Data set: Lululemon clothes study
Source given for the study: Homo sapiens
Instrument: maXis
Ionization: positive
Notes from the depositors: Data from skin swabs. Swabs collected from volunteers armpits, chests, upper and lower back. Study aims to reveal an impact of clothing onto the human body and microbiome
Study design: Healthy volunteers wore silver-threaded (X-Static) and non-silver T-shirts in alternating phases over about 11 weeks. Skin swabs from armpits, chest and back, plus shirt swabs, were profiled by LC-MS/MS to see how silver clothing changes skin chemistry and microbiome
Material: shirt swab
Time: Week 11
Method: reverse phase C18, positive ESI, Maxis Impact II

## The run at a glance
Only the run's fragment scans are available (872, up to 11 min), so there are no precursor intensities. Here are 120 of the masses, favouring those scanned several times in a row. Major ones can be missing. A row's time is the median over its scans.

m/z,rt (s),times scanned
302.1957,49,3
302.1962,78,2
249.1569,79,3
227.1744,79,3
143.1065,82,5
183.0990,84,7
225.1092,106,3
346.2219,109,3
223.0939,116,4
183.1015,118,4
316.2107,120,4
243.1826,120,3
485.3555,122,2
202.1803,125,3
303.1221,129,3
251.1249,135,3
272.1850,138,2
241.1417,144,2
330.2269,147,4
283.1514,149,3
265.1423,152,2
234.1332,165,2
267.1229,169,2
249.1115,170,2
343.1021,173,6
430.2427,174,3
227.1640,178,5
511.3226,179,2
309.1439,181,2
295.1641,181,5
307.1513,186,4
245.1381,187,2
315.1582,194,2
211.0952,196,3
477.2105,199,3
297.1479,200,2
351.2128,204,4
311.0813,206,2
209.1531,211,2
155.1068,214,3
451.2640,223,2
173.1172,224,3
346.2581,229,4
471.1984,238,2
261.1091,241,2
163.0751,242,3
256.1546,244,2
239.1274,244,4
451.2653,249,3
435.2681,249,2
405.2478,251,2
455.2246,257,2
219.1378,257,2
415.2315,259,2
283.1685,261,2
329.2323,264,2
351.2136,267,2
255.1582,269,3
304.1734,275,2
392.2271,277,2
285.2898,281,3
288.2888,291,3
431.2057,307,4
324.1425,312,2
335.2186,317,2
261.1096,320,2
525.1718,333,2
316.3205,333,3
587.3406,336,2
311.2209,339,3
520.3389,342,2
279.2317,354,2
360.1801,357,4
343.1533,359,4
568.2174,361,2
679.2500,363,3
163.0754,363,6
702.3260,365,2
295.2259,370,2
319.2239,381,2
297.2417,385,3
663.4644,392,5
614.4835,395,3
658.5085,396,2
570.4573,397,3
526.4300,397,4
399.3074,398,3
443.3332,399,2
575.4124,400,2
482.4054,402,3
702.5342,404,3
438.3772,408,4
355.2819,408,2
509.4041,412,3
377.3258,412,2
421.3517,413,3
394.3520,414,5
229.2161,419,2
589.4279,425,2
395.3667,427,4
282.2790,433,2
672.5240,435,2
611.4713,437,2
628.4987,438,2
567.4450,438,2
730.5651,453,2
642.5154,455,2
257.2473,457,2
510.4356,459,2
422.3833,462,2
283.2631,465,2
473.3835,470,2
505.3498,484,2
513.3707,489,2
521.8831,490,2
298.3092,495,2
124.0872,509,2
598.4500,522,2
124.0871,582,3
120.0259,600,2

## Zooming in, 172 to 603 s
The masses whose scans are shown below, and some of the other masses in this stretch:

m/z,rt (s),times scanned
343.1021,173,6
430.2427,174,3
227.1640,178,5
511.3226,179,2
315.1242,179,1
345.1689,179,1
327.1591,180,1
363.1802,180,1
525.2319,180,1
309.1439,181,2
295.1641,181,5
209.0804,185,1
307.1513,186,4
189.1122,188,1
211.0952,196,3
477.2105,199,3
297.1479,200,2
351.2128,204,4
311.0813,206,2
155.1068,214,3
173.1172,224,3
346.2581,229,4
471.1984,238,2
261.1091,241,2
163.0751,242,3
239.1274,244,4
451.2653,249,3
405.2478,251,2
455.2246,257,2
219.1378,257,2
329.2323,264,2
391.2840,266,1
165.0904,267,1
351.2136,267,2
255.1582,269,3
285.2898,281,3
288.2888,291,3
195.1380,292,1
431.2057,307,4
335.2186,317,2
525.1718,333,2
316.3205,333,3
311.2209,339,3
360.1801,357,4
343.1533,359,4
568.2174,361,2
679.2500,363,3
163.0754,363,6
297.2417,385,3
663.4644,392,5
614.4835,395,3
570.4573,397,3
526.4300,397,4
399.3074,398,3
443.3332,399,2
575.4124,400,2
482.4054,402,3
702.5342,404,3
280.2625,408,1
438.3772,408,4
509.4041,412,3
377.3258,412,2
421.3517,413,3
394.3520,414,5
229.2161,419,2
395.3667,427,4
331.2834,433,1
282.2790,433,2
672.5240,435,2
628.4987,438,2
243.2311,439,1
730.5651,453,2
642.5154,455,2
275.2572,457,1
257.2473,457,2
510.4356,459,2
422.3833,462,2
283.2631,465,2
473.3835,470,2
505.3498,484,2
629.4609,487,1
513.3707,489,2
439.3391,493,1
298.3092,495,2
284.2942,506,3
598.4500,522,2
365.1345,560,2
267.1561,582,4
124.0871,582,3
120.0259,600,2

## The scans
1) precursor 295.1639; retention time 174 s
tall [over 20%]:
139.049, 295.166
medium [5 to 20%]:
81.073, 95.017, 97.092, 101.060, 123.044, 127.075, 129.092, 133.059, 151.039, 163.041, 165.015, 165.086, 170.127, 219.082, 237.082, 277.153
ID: Likely formula C15H22N2O4 ([M+H]+, ion C15H23N2O4+). A better scan would help confirm this. (p = 0.77).
Peak formulas, by exact mass:
  101.060 C5H9O2+
  123.044 C7H7O2+
  127.075 C7H11O2+
  129.092 C7H13O2+
  133.059 C4H9N2O3+
  139.049 C6H7N2O2+
  151.039 C8H7O3+
  163.041 C9H7O3+
  165.086 C5H13N2O4+
  277.153 C15H21N2O3+
  295.166 precursor

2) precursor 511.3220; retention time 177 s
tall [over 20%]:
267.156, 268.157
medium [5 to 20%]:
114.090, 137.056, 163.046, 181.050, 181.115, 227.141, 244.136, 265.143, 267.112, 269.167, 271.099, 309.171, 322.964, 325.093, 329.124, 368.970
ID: Composition C26H48NaO8+; not identified further. A better scan would help confirm this. (p = 0.96).
Peak formulas, by exact mass:
  137.056 C6H10NaO2+
  181.050 C9H9O4+
  267.156 C13H24NaO4+
  309.171 C15H26NaO5+
  329.124 C13H22NaO8+

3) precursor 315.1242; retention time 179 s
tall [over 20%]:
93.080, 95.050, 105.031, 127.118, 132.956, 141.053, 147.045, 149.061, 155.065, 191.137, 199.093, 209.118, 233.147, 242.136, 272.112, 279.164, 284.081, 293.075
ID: Ion formula probably C18H19O5+. A better scan would help confirm this. Some main peaks are unassigned, so the spectrum may be mixed.

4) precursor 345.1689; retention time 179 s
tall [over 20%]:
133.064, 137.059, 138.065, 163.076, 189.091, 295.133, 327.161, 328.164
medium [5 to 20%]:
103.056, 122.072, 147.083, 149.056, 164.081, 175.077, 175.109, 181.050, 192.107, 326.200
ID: [M+H-H2O]+ of C20H26O6; best candidate, uncertain: Secoisolariciresinol, COc1cc(CC(CO)C(CO)Cc2ccc(O)c(OC)c2)ccc1O. (p = 0.56).
Structure candidates, most likely first:
  Secoisolariciresinol, COc1cc(CC(CO)C(CO)Cc2ccc(O)c(OC)c2)ccc1O as [M+H-H2O]+ 0.56
  3,4-Divanillyltetrahydrofuran, COc1cc(CC2COCC2Cc2ccc(O)c(OC)c2)ccc1O as [M+H]+ 0.20
  none of these 0.24
Peak formulas, by exact mass:
  103.056 C8H7+
  133.064 C9H9O+
  137.059 C8H9O2+
  163.076 C10H11O2+
  175.077 C11H11O2+
  181.050 C9H9O4+
  189.091 C12H13O2+
  295.133 C19H19O3+
  327.161 C20H23O4+

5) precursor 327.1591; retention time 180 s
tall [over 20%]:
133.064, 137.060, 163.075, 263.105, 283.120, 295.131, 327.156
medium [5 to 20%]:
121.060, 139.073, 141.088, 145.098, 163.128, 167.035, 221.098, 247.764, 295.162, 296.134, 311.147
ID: Composition C20H23O4+; not identified further. Possibly formed in the source.

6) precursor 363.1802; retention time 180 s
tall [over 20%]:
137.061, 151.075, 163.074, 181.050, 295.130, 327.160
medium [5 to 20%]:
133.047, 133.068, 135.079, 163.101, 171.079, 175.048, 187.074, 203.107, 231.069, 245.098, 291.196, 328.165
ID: Likely Secoisolariciresinol, COc1cc(CC(CO)C(CO)Cc2ccc(O)c(OC)c2)ccc1O (C20H26O6, [M+H]+). (p = 0.77).
Structure candidates for C20H26O6 [M+H]+, most likely first:
  Secoisolariciresinol, COc1cc(CC(CO)C(CO)Cc2ccc(O)c(OC)c2)ccc1O 0.77
  Tetrahydrodehydrodiconiferyl alcohol, COc1cc(CC(CO)c2cc(CCCO)cc(OC)c2O)ccc1O 0.04
  none of these 0.19
Peak formulas, by exact mass:
  137.061 C8H9O2+ (piece *Cc1ccc(O)c(OC)c1)
  151.075 C9H11O2+
  163.074 C10H11O2+
  171.079 C12H11O+
  181.050 C9H9O4+
  187.074 C12H11O2+
  203.107 C13H15O2+
  245.098 C18H13O+
  291.196 C18H27O3+
  295.130 C19H19O3+
  327.160 C20H23O4+

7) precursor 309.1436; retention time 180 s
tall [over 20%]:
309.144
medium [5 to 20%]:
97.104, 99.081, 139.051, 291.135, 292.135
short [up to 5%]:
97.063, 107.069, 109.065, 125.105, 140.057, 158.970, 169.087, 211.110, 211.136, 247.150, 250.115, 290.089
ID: Ion formula probably C15H21N2O5+. A better scan would help confirm this.

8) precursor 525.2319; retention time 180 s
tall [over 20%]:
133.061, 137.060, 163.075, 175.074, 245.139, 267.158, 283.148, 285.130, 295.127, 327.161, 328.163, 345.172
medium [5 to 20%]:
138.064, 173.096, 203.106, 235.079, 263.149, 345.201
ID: Ion formula probably C26H37O11+. (p = 0.61).
Structure candidates for C26H36O11 [M+H]+, most likely first:
  Secoisolariciresinol monoglucoside, COc1cc(CC(CO)C(COC2OC(CO)C(O)C(O)C2O)Cc2ccc(O)c(OC)c2)ccc1O 0.38
  COc1cc(CC(CO)C(CO)Cc2ccc(OC3OC(CO)C(O)C(O)C3O)c(OC)c2)ccc1O 0.04
  none of these 0.58
Peak formulas, by exact mass:
  137.060 C8H9O2+
  163.075 C10H11O2+
  173.096 C12H13O+
  175.074 C11H11O2+
  203.106 C13H15O2+
  235.079 C9H15O7+
  245.139 C12H21O5+
  263.149 C12H23O6+
  267.158 C15H23O4+
  283.148 C22H19+
  345.172 C20H25O5+

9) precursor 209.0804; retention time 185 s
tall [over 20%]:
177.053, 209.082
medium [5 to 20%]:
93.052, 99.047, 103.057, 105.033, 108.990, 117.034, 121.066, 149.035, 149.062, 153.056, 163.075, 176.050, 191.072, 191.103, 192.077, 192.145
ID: Composition C11H13O4+; not identified further. (p = 1.00).
Structure candidates for C11H12O4 [M+H]+, most likely first:
  Sinapaldehyde, COc1cc(C=CC=O)cc(OC)c1O 0.18
  none of these 0.82
Peak formulas, by exact mass:
  105.033 C7H5O+
  117.034 C8H5O+
  121.066 C8H9O+
  153.056 C8H9O3+
  163.075 C10H11O2+
  177.053 C10H9O3+
  191.072 C11H11O3+
  209.082 precursor

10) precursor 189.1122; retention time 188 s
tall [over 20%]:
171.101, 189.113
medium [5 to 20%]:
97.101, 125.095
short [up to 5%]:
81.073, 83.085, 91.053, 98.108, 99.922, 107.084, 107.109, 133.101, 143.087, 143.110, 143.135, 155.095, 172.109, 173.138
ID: Composition C9H17O4+; not identified further. (p = 1.00).
Peak formulas, by exact mass:
  83.085 C6H11+
  91.053 C7H7+
  97.101 C7H13+
  107.084 C8H11+
  125.095 C8H13O+
  171.101 C9H15O3+
  189.113 precursor

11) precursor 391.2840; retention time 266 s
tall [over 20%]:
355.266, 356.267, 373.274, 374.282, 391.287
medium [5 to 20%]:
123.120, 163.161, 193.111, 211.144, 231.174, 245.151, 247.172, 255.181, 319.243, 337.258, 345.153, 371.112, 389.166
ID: Composition C24H39O4+; not identified further. (p = 0.99).
Peak formulas, by exact mass:
  231.174 C16H23O+
  245.151 C16H21O2+
  247.172 C16H23O2+
  319.243 C24H31+
  355.266 C24H35O2+
  373.274 C24H37O3+
  391.287 precursor

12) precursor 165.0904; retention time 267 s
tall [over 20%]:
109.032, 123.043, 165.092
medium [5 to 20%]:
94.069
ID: Likely formula C10H12O2 ([M+H]+, ion C10H13O2+). (p = 0.91).
Structure candidates for C10H12O2 [M+H]+, most likely first:
  4-(cyclopropylmethyl)benzene-1,2-diol, Oc1ccc(CC2CC2)cc1O 0.25
  Propyl benzoate, CCCOC(=O)c1ccccc1 0.05
  Isopropyl benzoate, CC(C)OC(=O)c1ccccc1 0.04
  none of these 0.66
Peak formulas, by exact mass:
  123.043 C7H7O2+
  165.092 precursor

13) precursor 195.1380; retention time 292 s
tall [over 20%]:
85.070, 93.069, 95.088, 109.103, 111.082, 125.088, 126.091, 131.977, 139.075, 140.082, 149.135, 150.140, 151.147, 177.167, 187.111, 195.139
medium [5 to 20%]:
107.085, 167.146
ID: Composition C12H19O2+; not identified further. (p = 0.97).
Peak formulas, by exact mass:
  93.069 C7H9+
  107.085 C8H11+
  109.103 C8H13+
  111.082 C7H11O+
  139.075 C8H11O2+
  151.147 C11H19+
  195.139 precursor

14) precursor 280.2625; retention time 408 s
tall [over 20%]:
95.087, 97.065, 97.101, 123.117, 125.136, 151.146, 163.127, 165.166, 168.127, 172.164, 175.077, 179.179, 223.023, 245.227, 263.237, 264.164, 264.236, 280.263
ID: Tentatively the lipid FA 18:2 amide (C18H33NO, [M+H]+).

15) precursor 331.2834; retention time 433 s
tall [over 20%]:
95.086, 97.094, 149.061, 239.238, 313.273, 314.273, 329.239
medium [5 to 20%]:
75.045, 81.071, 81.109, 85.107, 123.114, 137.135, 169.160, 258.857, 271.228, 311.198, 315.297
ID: Composition C19H39O4+; not identified further. (p = 0.99).
Peak formulas, by exact mass:
  75.045 C3H7O2+
  81.071 C6H9+
  95.086 C7H11+
  169.160 C11H21O+
  239.238 C16H31O+
  271.228 C16H31O3+
  313.273 C19H37O3+

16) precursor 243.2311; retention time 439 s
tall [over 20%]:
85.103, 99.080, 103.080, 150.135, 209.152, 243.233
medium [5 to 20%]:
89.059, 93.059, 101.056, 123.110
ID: Likely formula C15H30O2 ([M+H]+, ion C15H31O2+).

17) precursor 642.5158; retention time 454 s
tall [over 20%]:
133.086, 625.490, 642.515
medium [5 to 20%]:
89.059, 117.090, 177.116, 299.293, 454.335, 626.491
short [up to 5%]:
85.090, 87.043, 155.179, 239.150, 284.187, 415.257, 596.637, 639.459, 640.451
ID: Ion formula probably C33H72NO10+. (p = 0.58).
Peak formulas, by exact mass:
  87.043 C4H7O2+
  89.059 C4H9O2+
  117.090 C6H13O2+
  133.086 C6H13O3+
  155.179 C11H23+
  239.150 C10H23O6+
  284.187 C15H26NO4+
  299.293 C19H39O2+
  415.257 C18H39O10+
  454.335 C22H48NO8+
  625.490 C33H69O10+
  626.491 C32H68NO10+
  642.515 precursor

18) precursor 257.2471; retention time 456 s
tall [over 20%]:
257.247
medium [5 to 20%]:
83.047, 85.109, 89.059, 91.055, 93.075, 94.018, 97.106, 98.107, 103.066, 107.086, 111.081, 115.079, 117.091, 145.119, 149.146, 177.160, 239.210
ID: Ion formula probably C16H33O2+.

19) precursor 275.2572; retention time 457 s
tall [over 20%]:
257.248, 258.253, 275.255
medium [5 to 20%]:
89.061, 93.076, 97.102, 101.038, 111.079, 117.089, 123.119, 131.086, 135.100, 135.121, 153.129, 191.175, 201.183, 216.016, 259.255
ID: Ion formula probably C16H35O3+. This ion alone may not settle the call. (p = 0.81).
Peak formulas, by exact mass:
  97.102 C7H13+
  111.079 C7H11O+
  117.089 C6H13O2+
  135.100 C6H15O3+
  201.183 C12H25O2+
  257.248 C16H33O2+
  275.255 precursor

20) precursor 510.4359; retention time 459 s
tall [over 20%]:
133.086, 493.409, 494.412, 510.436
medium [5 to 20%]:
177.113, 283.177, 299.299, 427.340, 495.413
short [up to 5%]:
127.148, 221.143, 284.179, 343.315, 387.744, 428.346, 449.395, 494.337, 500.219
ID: Tentatively CCCCCCCCCCCCCCCOCCOCCOCCOCCOCCOCCO or a related isomer (C27H56O7, [M+NH4]+). (p = 0.60).
Peak formulas, by exact mass:
  127.148 C9H19+
  283.177 C12H27O7+
  493.409 C27H57O7+
  510.436 precursor

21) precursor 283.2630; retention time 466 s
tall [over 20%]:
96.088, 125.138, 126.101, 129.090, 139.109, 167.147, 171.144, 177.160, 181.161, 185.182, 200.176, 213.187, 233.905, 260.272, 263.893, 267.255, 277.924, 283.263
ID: Ion formula probably C18H35O2+. Some main peaks are unassigned, so the spectrum may be mixed.

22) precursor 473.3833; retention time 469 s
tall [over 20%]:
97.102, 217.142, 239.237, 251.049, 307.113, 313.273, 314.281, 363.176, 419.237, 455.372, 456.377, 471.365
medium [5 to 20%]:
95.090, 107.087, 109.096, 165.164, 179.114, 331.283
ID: Ion formula probably C27H53O6+. (p = 0.60).
Peak formulas, by exact mass:
  97.102 C7H13+
  107.087 C8H11+
  165.164 C12H21+
  217.142 C11H21O4+
  239.237 C16H31O+
  313.273 C19H37O3+
  331.283 C19H39O4+
  455.372 C27H51O5+

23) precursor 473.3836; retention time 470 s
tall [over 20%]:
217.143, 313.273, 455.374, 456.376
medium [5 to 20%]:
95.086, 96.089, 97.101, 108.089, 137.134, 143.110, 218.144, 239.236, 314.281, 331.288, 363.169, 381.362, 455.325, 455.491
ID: Ion formula probably C27H53O6+.
Peak formulas, by exact mass:
  95.086 C7H11+
  97.101 C7H13+
  137.134 C10H17+
  217.143 C11H21O4+
  239.236 C16H31O+
  313.273 C19H37O3+
  331.288 C19H39O4+
  455.374 C27H51O5+

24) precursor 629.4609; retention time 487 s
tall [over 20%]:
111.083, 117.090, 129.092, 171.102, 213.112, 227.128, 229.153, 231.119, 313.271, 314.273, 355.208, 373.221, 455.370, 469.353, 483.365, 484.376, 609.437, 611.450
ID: Precursor loses H2O to 611.450. Candidate ion formulas, none certain: C36H61N4O5+ 0.13. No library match.

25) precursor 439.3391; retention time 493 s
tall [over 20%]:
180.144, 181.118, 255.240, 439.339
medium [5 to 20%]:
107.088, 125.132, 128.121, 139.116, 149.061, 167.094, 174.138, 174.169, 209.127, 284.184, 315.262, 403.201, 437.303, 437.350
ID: Low-mass fragments fit 174.169 C7H20N5+, 125.132 C9H17+. No formula scored well. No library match.

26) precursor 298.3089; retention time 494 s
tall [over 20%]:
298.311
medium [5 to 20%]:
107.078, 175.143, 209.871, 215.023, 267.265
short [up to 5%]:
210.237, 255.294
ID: Ion formula probably C19H40NO+.

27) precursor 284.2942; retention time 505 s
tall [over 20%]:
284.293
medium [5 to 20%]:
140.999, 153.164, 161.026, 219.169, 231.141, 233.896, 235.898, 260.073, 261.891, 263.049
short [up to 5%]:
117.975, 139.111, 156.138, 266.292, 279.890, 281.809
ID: Composition C18H38NO+; not identified further. A better scan would help confirm this.

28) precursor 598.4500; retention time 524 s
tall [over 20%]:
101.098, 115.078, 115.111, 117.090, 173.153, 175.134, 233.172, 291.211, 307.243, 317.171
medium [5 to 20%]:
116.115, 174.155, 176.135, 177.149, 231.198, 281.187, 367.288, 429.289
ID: Likely formula C30H60O10 ([M+NH4]+, ion C30H64NO10+). A better scan would help confirm this. (p = 0.71).
Peak formulas, by exact mass:
  101.098 C6H13O+
  115.111 C7H15O+
  117.090 C6H13O2+
  173.153 C10H21O2+
  175.134 C9H19O3+
  177.149 C9H21O3+
  233.172 C12H25O4+
  281.187 C20H25O+
  291.211 C22H27+
  307.243 C23H31+
  317.171 C19H25O4+

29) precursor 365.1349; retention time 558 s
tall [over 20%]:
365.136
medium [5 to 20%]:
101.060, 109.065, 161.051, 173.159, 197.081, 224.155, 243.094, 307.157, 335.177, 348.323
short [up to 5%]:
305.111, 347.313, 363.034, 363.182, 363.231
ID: Ion formula probably C20H22NaO5+. This ion alone may not settle the call.

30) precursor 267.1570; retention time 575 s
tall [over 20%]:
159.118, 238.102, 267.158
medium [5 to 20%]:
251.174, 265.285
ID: Ion formula probably C13H24NaO4+. A better scan would help confirm this.

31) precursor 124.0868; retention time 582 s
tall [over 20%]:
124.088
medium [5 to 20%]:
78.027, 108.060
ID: Ion formula probably C6H10N3+. A better scan would help confirm this.

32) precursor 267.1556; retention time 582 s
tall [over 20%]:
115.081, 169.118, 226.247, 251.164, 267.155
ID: Ion formula probably C13H24NaO4+. A better scan would help confirm this.

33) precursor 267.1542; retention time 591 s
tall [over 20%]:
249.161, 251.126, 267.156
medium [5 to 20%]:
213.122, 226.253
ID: Ion formula probably C13H24NaO4+. A better scan would help confirm this.

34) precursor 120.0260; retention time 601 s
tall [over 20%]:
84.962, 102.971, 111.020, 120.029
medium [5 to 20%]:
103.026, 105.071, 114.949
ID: Reads as inorganic or metal-containing ion. (p = 0.80)

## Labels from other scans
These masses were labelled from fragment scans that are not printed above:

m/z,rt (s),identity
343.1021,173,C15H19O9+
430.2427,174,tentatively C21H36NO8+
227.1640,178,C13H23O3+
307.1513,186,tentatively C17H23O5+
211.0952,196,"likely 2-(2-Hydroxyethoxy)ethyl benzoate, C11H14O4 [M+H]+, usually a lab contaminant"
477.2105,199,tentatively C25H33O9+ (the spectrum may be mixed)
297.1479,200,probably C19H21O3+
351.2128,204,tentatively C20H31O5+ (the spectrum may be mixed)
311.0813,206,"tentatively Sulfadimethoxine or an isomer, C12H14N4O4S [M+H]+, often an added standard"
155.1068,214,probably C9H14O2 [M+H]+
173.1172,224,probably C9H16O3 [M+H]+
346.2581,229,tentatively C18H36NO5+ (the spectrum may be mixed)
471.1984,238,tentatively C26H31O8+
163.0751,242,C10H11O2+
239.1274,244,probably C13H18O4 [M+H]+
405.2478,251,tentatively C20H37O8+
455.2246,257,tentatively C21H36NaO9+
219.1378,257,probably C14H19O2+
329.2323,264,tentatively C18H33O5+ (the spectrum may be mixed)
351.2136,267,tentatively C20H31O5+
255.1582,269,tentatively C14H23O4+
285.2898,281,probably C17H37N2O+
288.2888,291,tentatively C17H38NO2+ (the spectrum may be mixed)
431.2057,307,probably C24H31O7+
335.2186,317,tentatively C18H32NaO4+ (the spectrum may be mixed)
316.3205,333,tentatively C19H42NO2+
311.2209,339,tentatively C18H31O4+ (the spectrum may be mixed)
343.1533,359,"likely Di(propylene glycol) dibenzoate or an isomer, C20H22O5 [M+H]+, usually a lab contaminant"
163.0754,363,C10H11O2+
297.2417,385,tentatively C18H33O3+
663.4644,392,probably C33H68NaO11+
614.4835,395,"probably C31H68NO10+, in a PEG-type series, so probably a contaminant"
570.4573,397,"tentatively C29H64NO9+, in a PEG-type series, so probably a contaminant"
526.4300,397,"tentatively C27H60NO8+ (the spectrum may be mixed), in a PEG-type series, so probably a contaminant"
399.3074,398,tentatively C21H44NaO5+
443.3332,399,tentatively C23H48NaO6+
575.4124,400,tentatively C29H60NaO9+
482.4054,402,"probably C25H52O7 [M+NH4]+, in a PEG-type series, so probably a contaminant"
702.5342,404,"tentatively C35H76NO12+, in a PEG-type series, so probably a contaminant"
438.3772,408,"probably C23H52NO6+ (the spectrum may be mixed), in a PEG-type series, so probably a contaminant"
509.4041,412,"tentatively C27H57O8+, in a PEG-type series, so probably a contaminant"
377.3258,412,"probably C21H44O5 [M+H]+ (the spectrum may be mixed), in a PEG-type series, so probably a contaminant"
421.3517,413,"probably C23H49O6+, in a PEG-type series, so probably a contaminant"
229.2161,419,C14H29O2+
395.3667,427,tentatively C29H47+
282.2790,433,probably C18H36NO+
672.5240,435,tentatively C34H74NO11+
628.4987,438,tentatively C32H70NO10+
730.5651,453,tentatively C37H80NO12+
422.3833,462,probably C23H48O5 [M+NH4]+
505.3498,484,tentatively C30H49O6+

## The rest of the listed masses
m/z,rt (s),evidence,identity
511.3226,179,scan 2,probably C26H48NaO8+
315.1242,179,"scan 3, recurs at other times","tentatively C18H19O5+ (the spectrum may be mixed) (perhaps background, or a peak's tail)"
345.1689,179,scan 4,"tentatively Secoisolariciresinol, C20H26O6 [M+H-H2O]+"
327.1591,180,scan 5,probably C20H23O4+
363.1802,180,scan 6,"likely Secoisolariciresinol, C20H26O6 [M+H]+"
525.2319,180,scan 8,tentatively C26H37O11+
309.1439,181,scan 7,tentatively C15H21N2O5+
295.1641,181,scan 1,probably C15H22N2O4 [M+H]+
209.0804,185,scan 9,C11H13O4+
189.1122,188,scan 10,C9H17O4+
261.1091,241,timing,probably [M+Na]+ of the molecule that gives 239.1274 (C13H18O4)
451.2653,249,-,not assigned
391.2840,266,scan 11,C24H39O4+
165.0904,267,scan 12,probably C10H12O2 [M+H]+
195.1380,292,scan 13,C12H19O2+
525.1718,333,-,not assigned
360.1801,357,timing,"probably [M+NH4]+ of the molecule that gives 343.1533 (likely Di(propylene glycol) dibenzoate or an isomer), usually a lab contaminant"
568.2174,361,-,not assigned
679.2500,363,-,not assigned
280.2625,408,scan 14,"tentatively FA 18:2 amide, C18H33NO [M+H]+"
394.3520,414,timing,"probably [M+NH4]+ of the molecule that gives 377.3258 (C21H44O5), in a PEG-type series, so probably a contaminant"
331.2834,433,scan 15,C19H39O4+
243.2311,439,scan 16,probably C15H30O2 [M+H]+
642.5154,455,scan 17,tentatively C33H72NO10+
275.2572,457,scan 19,tentatively C16H35O3+
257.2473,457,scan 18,tentatively C16H33O2+
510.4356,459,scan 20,"tentatively CCCCCCCCCCCCCCCOCCOCCOCCOCCOCCOCCO or an isomer, C27H56O7 [M+NH4]+, usually a lab contaminant"
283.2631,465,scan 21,tentatively C18H35O2+ (the spectrum may be mixed)
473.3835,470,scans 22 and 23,tentatively C27H53O6+
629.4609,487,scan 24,not assigned
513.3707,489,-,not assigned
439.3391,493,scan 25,not assigned
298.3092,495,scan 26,tentatively C19H40NO+
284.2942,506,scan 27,probably C18H38NO+
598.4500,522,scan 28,probably C30H60O10 [M+NH4]+
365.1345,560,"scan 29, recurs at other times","tentatively C20H22NaO5+ (perhaps background, or a peak's tail)"
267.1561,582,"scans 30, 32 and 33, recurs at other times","tentatively C13H24NaO4+ (perhaps background, or a peak's tail)"
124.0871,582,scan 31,tentatively C6H10N3+
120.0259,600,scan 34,probably an inorganic or metal-containing ion

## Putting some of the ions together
- At 244 s, 2 masses probably come from one molecule, C13H18O4: 239.1274 [M+H]+ and 261.1091 [M+Na]+.
- At 359 s, 2 masses probably come from one molecule, likely Di(propylene glycol) dibenzoate or an isomer (C20H22O5), usually a lab contaminant: 343.1533 [M+H]+ and 360.1801 [M+NH4]+.
- At 412 s, 2 masses probably come from one molecule, C21H44O5, in a PEG-type series, so probably a contaminant: 377.3258 [M+H]+ and 394.3520 [M+NH4]+.